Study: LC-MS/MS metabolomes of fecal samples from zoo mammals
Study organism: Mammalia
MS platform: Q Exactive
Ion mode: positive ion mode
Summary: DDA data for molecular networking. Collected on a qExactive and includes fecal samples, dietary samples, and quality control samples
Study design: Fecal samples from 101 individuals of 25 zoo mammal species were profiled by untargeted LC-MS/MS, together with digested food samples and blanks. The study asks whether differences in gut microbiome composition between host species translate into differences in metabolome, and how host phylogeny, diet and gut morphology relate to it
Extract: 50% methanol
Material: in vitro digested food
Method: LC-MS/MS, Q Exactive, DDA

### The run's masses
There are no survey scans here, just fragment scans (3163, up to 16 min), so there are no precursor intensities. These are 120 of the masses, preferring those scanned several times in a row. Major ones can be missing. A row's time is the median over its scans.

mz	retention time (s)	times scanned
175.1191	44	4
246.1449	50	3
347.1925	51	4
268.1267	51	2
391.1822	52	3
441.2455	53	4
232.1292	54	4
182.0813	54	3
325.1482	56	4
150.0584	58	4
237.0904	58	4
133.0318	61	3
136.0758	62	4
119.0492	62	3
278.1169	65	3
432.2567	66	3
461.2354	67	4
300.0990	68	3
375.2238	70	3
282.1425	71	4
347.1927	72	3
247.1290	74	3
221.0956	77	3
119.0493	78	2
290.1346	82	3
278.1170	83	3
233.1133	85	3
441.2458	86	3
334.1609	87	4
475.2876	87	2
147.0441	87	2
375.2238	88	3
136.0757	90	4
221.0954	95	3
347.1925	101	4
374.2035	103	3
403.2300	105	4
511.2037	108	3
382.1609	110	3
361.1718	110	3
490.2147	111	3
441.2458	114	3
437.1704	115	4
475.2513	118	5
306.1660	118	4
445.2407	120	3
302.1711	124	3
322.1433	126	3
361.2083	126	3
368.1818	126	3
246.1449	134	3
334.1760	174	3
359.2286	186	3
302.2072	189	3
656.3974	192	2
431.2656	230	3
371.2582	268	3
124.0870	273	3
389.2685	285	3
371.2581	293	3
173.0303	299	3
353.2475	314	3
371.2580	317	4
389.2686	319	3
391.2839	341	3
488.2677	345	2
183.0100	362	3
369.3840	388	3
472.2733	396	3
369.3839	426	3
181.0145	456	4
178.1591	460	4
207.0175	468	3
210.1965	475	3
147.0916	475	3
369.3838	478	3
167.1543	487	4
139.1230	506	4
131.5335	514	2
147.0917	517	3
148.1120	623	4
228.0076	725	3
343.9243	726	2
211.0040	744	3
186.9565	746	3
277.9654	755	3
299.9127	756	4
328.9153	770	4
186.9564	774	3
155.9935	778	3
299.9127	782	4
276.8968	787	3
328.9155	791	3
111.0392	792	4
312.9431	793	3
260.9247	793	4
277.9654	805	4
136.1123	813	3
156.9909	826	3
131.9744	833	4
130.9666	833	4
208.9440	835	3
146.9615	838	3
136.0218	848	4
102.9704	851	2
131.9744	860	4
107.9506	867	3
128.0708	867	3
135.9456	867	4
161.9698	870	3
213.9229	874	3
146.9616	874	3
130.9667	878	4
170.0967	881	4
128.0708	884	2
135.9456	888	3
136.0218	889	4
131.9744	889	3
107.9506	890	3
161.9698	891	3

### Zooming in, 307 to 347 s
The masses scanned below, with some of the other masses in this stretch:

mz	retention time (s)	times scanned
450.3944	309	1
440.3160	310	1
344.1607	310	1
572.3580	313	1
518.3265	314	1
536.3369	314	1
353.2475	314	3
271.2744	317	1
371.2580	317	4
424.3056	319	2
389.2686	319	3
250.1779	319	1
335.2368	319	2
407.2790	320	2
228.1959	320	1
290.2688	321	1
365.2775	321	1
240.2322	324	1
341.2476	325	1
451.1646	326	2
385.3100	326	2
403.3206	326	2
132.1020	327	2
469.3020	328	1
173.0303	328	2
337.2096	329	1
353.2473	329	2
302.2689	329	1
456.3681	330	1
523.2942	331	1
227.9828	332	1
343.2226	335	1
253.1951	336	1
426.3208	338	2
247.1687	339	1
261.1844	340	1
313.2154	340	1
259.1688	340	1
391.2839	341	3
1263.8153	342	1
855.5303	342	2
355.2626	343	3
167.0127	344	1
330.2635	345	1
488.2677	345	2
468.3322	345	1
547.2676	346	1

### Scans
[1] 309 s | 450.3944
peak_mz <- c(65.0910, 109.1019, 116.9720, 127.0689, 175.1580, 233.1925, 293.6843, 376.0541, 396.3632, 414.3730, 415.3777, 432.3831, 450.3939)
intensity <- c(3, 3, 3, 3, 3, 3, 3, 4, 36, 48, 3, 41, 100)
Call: Fragments: 432.3831 C28H50NO2+, 414.3730 C28H48NO+, 396.3632 C28H46N+, 109.1019 C8H13+. Ion C28H52NO3+, likely [M+H]+ of C28H51NO3; structure open. Likely class: Steroids and steroid derivatives.

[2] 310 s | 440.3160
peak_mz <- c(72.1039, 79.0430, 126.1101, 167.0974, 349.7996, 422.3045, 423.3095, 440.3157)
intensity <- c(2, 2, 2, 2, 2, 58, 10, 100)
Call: The ion is C28H42NO3+.

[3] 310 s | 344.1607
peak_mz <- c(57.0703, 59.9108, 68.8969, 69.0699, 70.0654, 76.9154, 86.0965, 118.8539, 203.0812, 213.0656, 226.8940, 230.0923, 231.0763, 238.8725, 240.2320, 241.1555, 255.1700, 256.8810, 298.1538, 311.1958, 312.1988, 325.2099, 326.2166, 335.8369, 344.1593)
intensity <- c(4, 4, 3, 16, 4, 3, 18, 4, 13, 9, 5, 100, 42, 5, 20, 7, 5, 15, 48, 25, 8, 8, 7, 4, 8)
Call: Peaks explained: 231.0763 C12H11N2O3+, 230.0923 C12H12N3O2+. Ion C18H22N3O4+, likely [M+H]+ of C18H21N3O4; structure open.

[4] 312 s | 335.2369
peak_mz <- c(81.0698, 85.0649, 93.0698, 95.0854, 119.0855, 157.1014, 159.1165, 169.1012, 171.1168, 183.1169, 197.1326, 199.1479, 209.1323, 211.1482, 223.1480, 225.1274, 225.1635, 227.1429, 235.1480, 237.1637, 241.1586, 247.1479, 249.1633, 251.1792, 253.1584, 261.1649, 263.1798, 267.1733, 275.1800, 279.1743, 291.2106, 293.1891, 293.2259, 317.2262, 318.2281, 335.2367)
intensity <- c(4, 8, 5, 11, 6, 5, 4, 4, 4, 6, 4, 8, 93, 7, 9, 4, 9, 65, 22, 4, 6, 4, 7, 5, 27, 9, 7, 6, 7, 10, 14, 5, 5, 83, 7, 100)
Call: Assigned product ions: 317.2262 C24H29+, 227.1429 C16H19O+, 209.1323 C16H17+. Ion formula probably C24H31O+. May be an in-source fragment.

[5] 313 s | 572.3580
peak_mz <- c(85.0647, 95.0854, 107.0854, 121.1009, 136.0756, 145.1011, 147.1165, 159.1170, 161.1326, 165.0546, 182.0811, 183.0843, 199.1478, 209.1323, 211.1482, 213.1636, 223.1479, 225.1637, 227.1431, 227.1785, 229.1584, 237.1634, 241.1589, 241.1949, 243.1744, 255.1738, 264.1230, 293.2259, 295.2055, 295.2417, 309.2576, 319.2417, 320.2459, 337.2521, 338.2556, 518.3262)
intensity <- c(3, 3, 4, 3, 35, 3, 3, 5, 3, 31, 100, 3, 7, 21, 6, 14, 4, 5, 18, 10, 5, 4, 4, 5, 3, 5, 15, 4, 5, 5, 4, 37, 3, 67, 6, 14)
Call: Assigned product ions: 337.2521 C24H33O+, 319.2417 C24H31+, 209.1323 C16H17+, 182.0811 C9H12NO3+, 165.0546 C9H9O3+, 136.0756 C8H10NO+. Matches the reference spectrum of Tyr-CA. Formula C33H49NO7, ion [M+H]+, structure CC(CCC(=O)NC(Cc1ccc(O)cc1)C(=O)O)C1CCC2C3C(O)CC4CC(O)CCC4(C)C3CC(O)C12C.

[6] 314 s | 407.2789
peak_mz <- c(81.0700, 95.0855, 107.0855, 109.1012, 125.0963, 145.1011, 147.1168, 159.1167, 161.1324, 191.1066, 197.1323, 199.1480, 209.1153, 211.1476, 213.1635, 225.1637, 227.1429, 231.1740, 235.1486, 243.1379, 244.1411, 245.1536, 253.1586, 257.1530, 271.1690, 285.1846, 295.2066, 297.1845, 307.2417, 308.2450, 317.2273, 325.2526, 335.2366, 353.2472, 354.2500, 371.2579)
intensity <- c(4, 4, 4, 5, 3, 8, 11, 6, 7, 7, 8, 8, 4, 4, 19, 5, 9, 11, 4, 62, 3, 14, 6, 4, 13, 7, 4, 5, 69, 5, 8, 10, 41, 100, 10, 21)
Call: Assigned ions: 353.2472 C24H33O2+, 307.2417 C23H31+. Putatively 3-alpha-7-beta-12-keto (C24H38O5, [M+H]+): C1CC2C3C(O)CC4CC(O)CCC4(C)C3CC(=O)C2(C)C1C(C)CCC(=O)O. (Lipids and lipid-like molecules / Steroids and steroid derivatives)

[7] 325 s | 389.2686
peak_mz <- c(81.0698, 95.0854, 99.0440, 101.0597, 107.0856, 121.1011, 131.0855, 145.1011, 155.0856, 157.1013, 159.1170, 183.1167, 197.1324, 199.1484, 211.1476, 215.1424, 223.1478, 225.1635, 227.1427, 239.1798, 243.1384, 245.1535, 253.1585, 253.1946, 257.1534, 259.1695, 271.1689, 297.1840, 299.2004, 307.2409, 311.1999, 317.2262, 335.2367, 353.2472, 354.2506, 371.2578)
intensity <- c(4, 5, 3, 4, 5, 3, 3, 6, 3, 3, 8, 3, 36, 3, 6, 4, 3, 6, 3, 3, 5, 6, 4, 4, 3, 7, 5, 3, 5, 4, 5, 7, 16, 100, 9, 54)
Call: Elutes with scan 6, and the two masses fit one molecule, C24H38O5, as [M+H]+ there and [M+H-H2O]+ here. The ion is then C24H37O4+.

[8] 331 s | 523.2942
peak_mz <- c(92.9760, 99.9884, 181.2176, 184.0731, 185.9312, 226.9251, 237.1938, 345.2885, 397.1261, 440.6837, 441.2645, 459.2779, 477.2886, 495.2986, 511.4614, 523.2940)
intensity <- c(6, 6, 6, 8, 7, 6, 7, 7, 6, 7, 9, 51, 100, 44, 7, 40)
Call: Losses from the precursor: CO to 495.2986, CH2O2 to 477.2886, CH2O2 + H2O to 459.2779. Formula: undetermined. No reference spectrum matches.

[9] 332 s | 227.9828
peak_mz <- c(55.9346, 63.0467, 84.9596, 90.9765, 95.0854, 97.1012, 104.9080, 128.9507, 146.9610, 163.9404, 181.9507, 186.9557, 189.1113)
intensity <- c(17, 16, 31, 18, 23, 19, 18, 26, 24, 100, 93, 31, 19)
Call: Reads as inorganic or metal-containing ion.

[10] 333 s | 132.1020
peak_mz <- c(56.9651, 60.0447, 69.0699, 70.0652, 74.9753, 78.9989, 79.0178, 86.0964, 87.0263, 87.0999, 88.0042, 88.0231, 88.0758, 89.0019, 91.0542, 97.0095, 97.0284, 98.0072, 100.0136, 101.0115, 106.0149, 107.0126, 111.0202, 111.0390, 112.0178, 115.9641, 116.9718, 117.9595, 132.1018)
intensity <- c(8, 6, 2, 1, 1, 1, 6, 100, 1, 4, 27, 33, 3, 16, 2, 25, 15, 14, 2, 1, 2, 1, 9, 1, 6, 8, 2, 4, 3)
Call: Losses from the precursor: CH2O2 to 86.0964. Assigned ions: 86.0964 C5H12N+, 60.0447 C2H6NO+. Ion C6H14NO2+, likely [M+H]+ of C6H13NO2; structure open. Some main peaks are unassigned, so the spectrum may be mixed.

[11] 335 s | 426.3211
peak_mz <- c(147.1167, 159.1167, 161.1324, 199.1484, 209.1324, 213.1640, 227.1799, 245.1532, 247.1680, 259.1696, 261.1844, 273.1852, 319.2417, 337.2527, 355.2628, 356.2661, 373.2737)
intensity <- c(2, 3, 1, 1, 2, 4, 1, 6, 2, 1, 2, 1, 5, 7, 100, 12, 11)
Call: Assigned ions: 355.2628 C24H35O2+, 337.2527 C24H33O+. cholic acid, C24H40O5, [M+NH4]+, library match (level 2). SMILES CC(CCC(=O)O)C1CCC2C3C(O)CC4CC(O)CCC4(C)C3CC(O)C12C. (Lipids and lipid-like molecules > Steroids and steroid derivatives)

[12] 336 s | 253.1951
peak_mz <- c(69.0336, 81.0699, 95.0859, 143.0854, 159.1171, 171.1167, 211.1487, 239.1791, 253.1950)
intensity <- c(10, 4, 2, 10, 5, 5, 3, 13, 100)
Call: Assigned product ions: 239.1791 C18H23+, 171.1167 C13H15+, 143.0854 C11H11+. The ion is C19H25+.
Chance of each structure for C19H28O2 [M+H-2H2O]+: COC1CCC2C3CCC4=CC(=O)CCC4C3CCC12C (0.13) | Dehydroepiandrosterone, CC12CCC3C(CC=C4CC(O)CCC43C)C1CCC2=O (0.12) | something else (0.75)

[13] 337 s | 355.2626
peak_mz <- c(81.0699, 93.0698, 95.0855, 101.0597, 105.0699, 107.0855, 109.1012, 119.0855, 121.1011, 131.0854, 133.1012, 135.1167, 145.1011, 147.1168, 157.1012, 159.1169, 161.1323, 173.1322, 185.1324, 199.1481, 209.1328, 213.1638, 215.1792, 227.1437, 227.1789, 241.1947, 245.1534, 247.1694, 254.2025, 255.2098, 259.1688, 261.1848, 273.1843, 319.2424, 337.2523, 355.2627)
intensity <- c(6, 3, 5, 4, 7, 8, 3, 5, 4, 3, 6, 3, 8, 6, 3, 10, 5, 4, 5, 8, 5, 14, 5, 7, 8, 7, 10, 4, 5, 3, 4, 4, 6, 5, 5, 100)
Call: Fragments: 245.1534 C16H21O2+, 213.1638 C16H21+. The ion is C24H35O2+. Likely class: Steroids and steroid derivatives.

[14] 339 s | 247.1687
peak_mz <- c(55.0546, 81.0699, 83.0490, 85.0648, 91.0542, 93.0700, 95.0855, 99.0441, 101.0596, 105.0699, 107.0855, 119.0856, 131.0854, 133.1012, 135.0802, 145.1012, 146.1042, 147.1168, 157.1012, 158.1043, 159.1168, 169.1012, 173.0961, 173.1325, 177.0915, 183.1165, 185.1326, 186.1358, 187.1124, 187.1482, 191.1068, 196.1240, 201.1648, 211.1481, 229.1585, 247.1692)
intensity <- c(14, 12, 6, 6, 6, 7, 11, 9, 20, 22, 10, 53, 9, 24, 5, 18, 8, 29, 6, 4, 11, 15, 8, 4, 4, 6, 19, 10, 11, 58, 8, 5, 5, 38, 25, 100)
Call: Peaks explained: 229.1585 C16H21O+, 211.1481 C16H19+, 187.1482 C14H19+, 147.1168 C11H15+, 133.1012 C10H13+, 119.0856 C9H11+. The ion is C16H23O2+.

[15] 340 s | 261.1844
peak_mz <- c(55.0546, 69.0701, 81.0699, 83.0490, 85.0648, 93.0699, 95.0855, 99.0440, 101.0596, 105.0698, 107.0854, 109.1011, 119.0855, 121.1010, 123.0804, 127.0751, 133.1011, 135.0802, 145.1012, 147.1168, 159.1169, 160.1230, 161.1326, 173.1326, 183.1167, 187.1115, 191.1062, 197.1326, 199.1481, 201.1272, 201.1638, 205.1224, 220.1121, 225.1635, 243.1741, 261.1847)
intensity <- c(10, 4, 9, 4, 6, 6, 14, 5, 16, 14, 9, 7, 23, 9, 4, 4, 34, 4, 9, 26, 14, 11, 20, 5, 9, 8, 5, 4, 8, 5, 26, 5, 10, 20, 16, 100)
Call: Peaks explained: 201.1638 C15H21+, 147.1168 C11H15+, 133.1011 C10H13+, 119.0855 C9H11+. The ion is C17H25O2+.

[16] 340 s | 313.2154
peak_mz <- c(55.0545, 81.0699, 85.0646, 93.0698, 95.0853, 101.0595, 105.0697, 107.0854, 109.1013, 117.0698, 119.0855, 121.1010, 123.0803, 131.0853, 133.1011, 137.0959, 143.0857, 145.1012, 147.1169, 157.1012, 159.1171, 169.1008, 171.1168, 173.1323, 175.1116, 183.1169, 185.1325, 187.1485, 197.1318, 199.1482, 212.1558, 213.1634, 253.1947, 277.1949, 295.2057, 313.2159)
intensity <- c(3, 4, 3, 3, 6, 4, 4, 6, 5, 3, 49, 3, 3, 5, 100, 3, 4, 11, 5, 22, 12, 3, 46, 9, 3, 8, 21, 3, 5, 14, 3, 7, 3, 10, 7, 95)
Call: Fragments: 133.1011 C10H13+, 119.0855 C9H11+. Ion formula probably C21H29O2+.

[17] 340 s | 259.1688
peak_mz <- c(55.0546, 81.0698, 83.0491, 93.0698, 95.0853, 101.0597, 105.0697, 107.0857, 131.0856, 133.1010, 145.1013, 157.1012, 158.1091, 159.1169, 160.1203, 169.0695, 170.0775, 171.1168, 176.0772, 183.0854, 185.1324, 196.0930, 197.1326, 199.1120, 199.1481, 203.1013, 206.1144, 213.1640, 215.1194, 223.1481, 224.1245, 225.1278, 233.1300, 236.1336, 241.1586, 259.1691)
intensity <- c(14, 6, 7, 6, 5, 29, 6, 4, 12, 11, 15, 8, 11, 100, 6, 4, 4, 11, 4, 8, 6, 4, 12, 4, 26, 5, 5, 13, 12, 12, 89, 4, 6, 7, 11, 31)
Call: Assigned product ions: 159.1169 C12H15+, 101.0597 C5H9O2+. The ion is C17H23O2+.

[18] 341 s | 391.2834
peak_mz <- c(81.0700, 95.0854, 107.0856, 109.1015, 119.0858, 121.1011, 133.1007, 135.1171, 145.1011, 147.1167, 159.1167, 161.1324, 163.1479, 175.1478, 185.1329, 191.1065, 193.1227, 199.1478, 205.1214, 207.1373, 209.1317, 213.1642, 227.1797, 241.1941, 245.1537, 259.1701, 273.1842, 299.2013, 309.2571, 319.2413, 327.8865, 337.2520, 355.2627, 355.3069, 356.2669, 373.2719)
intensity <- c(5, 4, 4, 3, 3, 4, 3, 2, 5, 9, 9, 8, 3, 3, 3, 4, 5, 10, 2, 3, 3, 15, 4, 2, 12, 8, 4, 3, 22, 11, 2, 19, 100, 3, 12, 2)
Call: Assigned ions: 355.2627 C24H35O2+, 337.2520 C24H33O+, 309.2571 C23H33+, 213.1642 C16H21+. The ion is C24H39O4+. Likely class: Steroids and steroid derivatives.

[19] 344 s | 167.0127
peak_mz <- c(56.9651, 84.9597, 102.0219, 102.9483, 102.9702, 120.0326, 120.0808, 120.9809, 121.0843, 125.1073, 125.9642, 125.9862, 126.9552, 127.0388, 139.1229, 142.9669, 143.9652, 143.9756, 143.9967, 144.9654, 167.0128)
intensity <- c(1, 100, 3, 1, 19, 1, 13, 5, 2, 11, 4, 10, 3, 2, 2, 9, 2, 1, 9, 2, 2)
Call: Likely calcium adduct ion: CaC5H7N2O2+. A better scan would help confirm this.

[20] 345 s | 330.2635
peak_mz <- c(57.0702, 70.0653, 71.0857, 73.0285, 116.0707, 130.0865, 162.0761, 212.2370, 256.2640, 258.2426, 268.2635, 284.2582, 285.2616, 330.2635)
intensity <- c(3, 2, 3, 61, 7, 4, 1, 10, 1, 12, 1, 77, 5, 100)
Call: Peaks explained: 284.2582 C17H34NO2+, 258.2426 C15H32NO2+, 212.2370 C14H30N+, 130.0865 C6H12NO2+, 116.0707 C5H10NO2+, 73.0285 C3H5O2+. The ion is C18H36NO4+. Likely class: Carboxylic acids and derivatives.

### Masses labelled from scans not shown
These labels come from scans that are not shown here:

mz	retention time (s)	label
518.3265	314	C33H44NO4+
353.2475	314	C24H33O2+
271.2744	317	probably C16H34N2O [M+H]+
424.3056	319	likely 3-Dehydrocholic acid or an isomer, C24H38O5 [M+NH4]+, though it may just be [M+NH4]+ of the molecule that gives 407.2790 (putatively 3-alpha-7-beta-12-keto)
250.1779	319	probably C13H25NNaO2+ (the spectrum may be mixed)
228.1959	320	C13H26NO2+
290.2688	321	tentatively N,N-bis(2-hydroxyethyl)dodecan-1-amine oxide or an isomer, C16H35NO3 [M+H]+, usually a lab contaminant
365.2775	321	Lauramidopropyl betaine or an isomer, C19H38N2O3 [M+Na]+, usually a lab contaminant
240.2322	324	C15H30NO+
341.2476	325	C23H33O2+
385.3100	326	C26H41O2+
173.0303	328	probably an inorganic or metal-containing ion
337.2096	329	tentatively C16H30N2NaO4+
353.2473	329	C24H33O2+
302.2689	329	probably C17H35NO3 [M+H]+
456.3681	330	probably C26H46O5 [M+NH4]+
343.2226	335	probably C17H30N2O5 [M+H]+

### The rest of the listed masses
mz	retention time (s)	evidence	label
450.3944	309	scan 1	probably C28H51NO3 [M+H]+
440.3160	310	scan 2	C28H42NO3+
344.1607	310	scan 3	probably C18H21N3O4 [M+H]+
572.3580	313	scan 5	putatively Tyr-CA, C33H49NO7 [M+H]+
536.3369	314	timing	probably [M+H-2H2O]+ of the molecule that gives 572.3580 (putatively Tyr-CA)
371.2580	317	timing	probably [M+H-2H2O]+ of the molecule that gives 407.2790 (putatively 3-alpha-7-beta-12-keto)
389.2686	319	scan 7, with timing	probably [M+H-H2O]+ of the molecule that gives 407.2790 (putatively 3-alpha-7-beta-12-keto)
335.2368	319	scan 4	tentatively C24H31O+
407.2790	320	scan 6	putatively 3-alpha-7-beta-12-keto, C24H38O5 [M+H]+
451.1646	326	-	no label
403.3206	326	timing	probably [M+H-2H2O]+ of the molecule that gives 456.3681 (C26H46O5)
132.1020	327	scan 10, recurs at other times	probably C6H13NO2 [M+H]+ (the spectrum may be mixed) (perhaps background, or a peak's tail)
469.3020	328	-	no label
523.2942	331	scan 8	no label
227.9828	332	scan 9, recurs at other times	probably an inorganic or metal-containing ion (perhaps background, or a peak's tail)
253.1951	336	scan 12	C19H25+
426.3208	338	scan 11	putatively cholic acid, C24H40O5 [M+NH4]+
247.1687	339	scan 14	C16H23O2+
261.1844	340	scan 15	C17H25O2+
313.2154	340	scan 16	tentatively C21H29O2+
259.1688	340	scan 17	C17H23O2+
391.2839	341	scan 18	C24H39O4+
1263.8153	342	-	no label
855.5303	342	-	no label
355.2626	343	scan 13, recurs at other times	C24H35O2+ (perhaps background, or a peak's tail)
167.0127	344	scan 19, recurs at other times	probably a calcium adduct ion (perhaps background, or a peak's tail)
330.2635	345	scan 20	C18H36NO4+
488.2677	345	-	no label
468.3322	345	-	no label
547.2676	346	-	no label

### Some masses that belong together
- At 313 s, 2 masses probably come from one molecule, putatively Tyr-CA (C33H49NO7): 572.3580 [M+H]+ and 536.3369 [M+H-2H2O]+.
- At 320 s, 3 masses probably come from one molecule, putatively 3-alpha-7-beta-12-keto (C24H38O5): 407.2790 [M+H]+, 389.2686 [M+H-H2O]+ and 371.2580 [M+H-2H2O]+.
- At 330 s, 2 masses probably come from one molecule, C26H46O5: 456.3681 [M+NH4]+ and 403.3206 [M+H-2H2O]+.